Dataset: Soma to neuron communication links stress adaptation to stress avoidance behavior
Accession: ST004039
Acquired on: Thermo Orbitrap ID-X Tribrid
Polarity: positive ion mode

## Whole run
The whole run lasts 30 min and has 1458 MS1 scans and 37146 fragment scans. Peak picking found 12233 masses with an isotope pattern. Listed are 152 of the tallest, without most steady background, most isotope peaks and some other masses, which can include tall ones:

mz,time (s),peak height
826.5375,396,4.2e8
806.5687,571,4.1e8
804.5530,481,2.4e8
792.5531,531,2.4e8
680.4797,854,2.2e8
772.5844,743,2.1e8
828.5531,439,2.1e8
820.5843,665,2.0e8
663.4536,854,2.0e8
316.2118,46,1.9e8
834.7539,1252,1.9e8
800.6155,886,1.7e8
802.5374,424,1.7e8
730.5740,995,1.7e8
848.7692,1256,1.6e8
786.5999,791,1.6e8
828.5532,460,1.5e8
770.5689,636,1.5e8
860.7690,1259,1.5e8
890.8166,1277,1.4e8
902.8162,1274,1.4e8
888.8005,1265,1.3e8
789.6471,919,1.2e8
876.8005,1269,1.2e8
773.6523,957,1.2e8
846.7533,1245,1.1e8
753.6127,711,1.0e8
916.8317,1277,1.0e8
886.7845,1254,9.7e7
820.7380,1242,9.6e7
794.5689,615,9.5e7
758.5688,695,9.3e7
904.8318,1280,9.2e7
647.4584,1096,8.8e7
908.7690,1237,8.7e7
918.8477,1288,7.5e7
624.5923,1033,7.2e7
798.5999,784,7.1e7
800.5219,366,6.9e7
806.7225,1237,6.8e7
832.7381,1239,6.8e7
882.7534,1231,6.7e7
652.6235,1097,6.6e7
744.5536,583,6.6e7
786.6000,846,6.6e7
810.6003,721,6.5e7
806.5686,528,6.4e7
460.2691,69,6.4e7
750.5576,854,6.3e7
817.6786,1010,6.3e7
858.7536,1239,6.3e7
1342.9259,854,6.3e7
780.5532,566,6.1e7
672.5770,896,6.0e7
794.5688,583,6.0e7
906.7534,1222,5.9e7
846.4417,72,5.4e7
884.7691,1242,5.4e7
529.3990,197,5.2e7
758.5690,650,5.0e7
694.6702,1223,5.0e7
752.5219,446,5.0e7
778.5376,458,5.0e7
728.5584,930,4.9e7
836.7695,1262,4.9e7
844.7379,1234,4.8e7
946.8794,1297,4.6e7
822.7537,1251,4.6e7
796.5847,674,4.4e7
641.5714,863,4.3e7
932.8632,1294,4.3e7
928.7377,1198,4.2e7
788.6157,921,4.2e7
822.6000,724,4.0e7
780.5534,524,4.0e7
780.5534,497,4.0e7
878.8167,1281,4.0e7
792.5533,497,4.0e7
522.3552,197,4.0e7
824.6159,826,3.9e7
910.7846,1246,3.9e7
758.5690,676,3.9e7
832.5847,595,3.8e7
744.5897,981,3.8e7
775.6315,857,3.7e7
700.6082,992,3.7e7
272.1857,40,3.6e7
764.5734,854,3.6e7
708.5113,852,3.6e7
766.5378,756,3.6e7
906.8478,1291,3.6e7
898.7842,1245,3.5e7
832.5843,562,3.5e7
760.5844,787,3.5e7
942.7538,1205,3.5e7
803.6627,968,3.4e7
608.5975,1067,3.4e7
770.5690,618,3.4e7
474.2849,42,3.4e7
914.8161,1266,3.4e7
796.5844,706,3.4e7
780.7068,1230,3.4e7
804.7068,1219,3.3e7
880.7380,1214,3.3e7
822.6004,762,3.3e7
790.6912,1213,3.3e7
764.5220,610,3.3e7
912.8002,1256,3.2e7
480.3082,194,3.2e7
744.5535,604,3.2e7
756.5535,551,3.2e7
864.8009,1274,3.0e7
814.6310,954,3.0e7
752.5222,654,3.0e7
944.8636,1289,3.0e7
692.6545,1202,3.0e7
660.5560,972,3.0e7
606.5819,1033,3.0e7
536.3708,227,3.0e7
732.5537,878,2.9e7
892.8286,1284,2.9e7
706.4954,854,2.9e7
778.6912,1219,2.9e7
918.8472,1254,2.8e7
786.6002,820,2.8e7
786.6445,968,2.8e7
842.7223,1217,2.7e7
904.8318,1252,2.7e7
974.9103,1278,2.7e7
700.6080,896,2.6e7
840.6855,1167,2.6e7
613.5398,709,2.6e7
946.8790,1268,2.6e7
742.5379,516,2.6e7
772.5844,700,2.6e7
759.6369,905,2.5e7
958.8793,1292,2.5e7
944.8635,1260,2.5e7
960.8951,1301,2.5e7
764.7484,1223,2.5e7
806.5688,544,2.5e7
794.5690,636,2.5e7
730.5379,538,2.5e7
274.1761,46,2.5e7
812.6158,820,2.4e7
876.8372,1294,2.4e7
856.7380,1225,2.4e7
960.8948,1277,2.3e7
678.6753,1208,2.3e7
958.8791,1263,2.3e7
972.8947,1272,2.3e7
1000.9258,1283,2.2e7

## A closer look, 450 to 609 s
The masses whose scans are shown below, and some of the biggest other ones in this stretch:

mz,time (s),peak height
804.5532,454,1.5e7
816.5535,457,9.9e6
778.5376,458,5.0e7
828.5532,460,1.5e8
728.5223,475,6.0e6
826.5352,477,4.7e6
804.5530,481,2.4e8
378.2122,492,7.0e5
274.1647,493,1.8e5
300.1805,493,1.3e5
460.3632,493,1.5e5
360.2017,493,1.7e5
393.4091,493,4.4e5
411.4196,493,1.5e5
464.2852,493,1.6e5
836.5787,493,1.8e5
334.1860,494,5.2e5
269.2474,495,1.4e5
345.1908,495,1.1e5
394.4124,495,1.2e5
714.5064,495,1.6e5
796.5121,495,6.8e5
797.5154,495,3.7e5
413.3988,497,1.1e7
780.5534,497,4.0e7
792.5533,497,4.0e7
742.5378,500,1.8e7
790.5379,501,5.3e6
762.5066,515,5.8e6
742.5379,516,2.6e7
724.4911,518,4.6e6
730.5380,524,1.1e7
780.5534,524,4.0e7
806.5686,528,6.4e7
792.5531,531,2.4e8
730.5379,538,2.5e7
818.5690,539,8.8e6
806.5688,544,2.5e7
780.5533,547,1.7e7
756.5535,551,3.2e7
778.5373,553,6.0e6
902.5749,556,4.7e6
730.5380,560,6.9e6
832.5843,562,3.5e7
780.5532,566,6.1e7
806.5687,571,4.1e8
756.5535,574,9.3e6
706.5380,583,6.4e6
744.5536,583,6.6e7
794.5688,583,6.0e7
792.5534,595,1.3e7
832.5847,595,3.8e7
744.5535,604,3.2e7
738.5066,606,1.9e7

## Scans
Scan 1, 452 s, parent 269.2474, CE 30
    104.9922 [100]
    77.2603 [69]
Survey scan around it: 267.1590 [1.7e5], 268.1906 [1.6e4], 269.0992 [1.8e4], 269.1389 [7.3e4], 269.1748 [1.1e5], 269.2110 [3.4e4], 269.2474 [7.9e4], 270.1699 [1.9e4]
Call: The ion is C17H33O2+. A better scan would help confirm this. Much of the strong signal is not assigned to this ion. The spectrum may be mixed.

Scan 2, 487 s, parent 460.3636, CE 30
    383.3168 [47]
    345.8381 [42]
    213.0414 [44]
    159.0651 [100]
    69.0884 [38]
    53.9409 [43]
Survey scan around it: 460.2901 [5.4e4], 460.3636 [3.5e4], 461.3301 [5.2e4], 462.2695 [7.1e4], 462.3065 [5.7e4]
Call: Tentative composition C25H50NO6+. The spectrum may be mixed.

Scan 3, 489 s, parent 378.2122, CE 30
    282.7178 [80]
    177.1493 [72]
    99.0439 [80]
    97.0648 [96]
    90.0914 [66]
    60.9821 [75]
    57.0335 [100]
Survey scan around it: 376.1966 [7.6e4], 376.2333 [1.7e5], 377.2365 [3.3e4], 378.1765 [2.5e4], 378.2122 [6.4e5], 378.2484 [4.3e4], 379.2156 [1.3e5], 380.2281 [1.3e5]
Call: The ion is C17H32NO8+. A better scan would help confirm this.
Peak assignments: 57.0335: C3H5O+; 97.0648: C6H9O+; 99.0439: C5H7O2+

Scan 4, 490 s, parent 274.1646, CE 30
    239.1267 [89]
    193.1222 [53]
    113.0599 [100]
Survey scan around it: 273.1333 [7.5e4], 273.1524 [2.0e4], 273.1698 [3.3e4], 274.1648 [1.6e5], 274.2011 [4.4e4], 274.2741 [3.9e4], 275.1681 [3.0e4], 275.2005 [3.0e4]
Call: Tentative composition C13H24NO5+.
Peak assignments: 113.0599: C6H9O2+; 193.1222: C12H17O2+; 239.1267: C13H19O4+ (H2O + NH3 lost)

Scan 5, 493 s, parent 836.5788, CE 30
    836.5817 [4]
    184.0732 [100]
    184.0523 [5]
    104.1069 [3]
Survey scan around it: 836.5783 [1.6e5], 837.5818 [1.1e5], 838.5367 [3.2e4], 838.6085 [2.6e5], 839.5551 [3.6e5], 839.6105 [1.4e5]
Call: Tentative composition C47H83NO9P+.
Peak assignments: 184.0732: C5H15NO4P+; 836.5817: C47H83NO9P+ (precursor)

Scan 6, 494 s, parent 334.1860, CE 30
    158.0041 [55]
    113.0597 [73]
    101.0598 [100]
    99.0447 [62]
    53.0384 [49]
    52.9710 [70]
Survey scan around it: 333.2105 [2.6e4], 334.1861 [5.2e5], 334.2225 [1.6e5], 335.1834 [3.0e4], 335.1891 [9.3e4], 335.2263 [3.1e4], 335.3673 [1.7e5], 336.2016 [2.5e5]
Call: Tentative composition C15H28NO7+. A better scan would help confirm this.
Peak assignments: 53.0384: C4H5+; 99.0447: C5H7O2+; 101.0598: C5H9O2+; 113.0597: C6H9O2+

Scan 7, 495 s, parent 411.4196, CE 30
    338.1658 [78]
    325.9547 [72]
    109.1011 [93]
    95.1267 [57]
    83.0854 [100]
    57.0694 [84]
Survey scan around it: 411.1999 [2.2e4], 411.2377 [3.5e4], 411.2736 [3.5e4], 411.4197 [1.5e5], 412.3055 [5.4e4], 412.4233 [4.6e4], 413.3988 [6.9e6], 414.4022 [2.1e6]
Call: Likely formula C27H54O2 ([M+H]+, ion C27H55O2+). A better scan would help confirm this.
Peak assignments: 57.0694: C4H9+; 83.0854: C6H11+; 109.1011: C8H13+

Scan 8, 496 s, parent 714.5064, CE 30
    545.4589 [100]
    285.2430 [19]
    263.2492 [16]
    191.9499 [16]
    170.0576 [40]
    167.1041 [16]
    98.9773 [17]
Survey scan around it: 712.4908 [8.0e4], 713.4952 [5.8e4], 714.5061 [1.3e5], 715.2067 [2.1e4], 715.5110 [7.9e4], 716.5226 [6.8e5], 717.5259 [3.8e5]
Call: Tentative composition C39H73NO8P+.
Peak assignments: 170.0576: C4H13NO4P+; 545.4589: C38H59NO+•

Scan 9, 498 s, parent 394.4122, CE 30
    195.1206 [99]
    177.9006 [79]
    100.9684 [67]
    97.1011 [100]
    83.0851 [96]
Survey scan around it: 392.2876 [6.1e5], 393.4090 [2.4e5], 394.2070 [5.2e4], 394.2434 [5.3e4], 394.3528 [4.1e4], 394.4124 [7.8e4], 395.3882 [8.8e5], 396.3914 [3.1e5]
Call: Tentative composition C27H53O+. What was isolated is the M+1 isotope of that ion. The spectrum may be mixed.

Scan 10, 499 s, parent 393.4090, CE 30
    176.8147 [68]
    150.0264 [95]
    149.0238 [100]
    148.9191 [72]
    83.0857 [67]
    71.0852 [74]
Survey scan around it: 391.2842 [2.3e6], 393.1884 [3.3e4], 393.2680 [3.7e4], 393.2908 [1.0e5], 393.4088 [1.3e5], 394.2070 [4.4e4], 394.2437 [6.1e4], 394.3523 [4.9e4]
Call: Tentative composition C27H53O+. A better scan would help confirm this. Much of the strong signal is not assigned to this ion. The spectrum may be mixed.

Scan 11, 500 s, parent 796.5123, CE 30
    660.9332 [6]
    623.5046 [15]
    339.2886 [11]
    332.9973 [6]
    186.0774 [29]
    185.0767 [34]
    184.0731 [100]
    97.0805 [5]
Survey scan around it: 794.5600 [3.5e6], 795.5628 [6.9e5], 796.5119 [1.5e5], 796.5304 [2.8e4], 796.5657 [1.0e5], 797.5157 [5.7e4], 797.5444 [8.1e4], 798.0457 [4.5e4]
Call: Likely formula C43H74NO10P ([M+H]+, ion C43H75NO10P+).
Peak assignments: 184.0731: C5H15NO4P+; 339.2886: C21H39O3+

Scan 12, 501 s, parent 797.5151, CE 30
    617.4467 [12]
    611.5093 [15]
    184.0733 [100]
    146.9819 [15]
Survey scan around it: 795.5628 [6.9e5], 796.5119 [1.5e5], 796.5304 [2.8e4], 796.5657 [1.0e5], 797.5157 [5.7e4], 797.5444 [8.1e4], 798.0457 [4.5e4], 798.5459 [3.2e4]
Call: Tentatively the lipid PS 37:5 (C43H74NO10P, [M+H]+). What was isolated is the M+1 isotope of that ion. The spectrum may be mixed.

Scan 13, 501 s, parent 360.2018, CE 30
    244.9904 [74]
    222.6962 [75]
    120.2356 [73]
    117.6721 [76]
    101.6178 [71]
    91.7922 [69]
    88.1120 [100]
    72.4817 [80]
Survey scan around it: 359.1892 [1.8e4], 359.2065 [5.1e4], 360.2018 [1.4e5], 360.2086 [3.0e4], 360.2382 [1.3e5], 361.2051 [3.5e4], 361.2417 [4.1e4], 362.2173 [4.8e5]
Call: Tentative composition C17H30NO7+. A better scan would help confirm this. Much of the strong signal is not assigned to this ion. The spectrum may be mixed.

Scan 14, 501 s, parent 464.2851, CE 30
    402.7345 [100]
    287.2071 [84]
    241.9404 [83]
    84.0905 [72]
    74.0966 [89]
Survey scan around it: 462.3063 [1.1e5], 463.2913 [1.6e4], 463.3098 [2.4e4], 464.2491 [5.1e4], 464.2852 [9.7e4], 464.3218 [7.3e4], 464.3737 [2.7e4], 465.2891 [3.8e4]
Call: Tentative composition C22H42NO9+. This ion alone may not settle the call. Much of the strong signal is not assigned to this ion. The spectrum may be mixed.

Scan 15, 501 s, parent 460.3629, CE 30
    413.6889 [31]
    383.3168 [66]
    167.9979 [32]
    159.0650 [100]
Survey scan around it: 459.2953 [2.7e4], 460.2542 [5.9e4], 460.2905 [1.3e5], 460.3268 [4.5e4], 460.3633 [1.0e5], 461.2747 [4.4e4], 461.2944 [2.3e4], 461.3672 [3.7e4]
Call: The ion is C25H50NO6+. A better scan would help confirm this. The spectrum may be mixed.

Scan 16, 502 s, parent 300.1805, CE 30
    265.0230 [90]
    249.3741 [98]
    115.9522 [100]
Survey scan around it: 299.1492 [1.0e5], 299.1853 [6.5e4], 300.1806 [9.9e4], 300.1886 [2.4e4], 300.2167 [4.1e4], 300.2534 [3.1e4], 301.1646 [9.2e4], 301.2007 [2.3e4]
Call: The ion is C15H26NO5+. This ion alone may not settle the call. Much of the strong signal is not assigned to this ion. The spectrum may be mixed.

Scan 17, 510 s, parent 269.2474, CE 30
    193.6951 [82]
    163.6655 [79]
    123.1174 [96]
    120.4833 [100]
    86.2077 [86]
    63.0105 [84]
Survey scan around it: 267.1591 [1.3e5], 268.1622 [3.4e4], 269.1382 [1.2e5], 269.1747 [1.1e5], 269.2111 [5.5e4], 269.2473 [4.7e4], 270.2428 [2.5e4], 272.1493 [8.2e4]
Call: Tentative composition C17H33O2+. A better scan would help confirm this. Much of the strong signal is not assigned to this ion. The spectrum may be mixed.

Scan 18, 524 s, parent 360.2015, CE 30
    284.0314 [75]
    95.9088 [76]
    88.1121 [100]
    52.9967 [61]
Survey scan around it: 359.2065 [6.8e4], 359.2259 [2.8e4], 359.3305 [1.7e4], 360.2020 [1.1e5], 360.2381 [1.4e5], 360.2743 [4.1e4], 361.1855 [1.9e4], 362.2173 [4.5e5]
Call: Tentative composition C17H30NO7+. This ion alone may not settle the call. Much of the strong signal is not assigned to this ion. The spectrum may be mixed.

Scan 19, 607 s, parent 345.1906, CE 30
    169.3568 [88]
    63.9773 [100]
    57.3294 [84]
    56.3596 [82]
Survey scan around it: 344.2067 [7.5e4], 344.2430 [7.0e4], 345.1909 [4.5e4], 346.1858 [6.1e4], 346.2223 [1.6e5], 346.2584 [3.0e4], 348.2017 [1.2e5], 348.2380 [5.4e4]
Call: Tentative composition C17H29O7+. This ion alone may not settle the call. Much of the strong signal is not assigned to this ion.

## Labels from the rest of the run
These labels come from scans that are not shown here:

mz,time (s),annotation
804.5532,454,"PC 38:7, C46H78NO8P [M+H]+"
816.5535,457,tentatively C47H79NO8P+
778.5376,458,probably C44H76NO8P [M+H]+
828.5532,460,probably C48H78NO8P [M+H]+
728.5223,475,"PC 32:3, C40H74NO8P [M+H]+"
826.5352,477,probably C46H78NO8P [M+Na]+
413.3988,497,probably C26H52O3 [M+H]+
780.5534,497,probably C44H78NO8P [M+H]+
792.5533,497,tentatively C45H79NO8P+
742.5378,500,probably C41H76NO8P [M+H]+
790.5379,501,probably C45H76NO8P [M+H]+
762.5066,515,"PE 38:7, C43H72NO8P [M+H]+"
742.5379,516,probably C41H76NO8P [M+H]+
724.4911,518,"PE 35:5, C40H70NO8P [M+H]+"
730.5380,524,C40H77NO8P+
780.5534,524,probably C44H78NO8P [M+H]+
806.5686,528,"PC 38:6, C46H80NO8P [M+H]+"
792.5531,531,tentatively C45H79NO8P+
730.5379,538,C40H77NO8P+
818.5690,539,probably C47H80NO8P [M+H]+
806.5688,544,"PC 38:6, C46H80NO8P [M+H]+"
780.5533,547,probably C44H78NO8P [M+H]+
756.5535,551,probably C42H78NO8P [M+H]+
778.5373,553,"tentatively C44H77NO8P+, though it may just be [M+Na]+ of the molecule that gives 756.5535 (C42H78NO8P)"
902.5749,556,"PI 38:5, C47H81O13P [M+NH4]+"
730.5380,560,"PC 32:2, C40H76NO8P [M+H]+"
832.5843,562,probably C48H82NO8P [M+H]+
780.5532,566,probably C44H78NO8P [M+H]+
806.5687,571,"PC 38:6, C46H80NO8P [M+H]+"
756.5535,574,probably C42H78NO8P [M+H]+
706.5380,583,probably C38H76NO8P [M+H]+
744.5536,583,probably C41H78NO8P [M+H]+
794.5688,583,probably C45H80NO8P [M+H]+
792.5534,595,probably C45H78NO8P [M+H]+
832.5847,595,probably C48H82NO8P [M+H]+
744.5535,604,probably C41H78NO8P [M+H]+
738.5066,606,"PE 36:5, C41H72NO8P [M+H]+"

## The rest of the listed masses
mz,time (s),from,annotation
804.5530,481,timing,probably [M+H]+ of the molecule that gives 826.5352 (C46H78NO8P)
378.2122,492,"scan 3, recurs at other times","probably C17H32NO8+ (perhaps background, or a peak's tail)"
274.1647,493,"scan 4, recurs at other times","tentatively C13H24NO5+ (perhaps background, or a peak's tail)"
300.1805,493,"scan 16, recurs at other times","probably C15H26NO5+ (the spectrum may be mixed) (perhaps background, or a peak's tail)"
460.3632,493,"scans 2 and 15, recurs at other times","tentatively C25H50NO6+ (the spectrum may be mixed) (perhaps background, or a peak's tail)"
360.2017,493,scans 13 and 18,tentatively C17H30NO7+ (the spectrum may be mixed)
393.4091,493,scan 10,tentatively C27H53O+ (the spectrum may be mixed)
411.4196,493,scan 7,probably C27H54O2 [M+H]+
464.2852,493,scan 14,tentatively C22H42NO9+ (the spectrum may be mixed)
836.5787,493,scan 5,tentatively C47H83NO9P+
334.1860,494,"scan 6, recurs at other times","tentatively C15H28NO7+ (perhaps background, or a peak's tail)"
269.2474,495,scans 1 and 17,probably C17H33O2+ (the spectrum may be mixed)
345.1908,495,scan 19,tentatively C17H29O7+ (the spectrum may be mixed)
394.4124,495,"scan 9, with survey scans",probably an isotope peak of 393.4091
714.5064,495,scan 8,tentatively C39H73NO8P+
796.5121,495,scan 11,probably C43H74NO10P [M+H]+
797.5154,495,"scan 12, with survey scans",probably an isotope peak of 796.5121

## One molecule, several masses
- At 477 s, 2 masses probably come from one molecule, C46H78NO8P: 826.5352 [M+Na]+ and 804.5530 [M+H]+.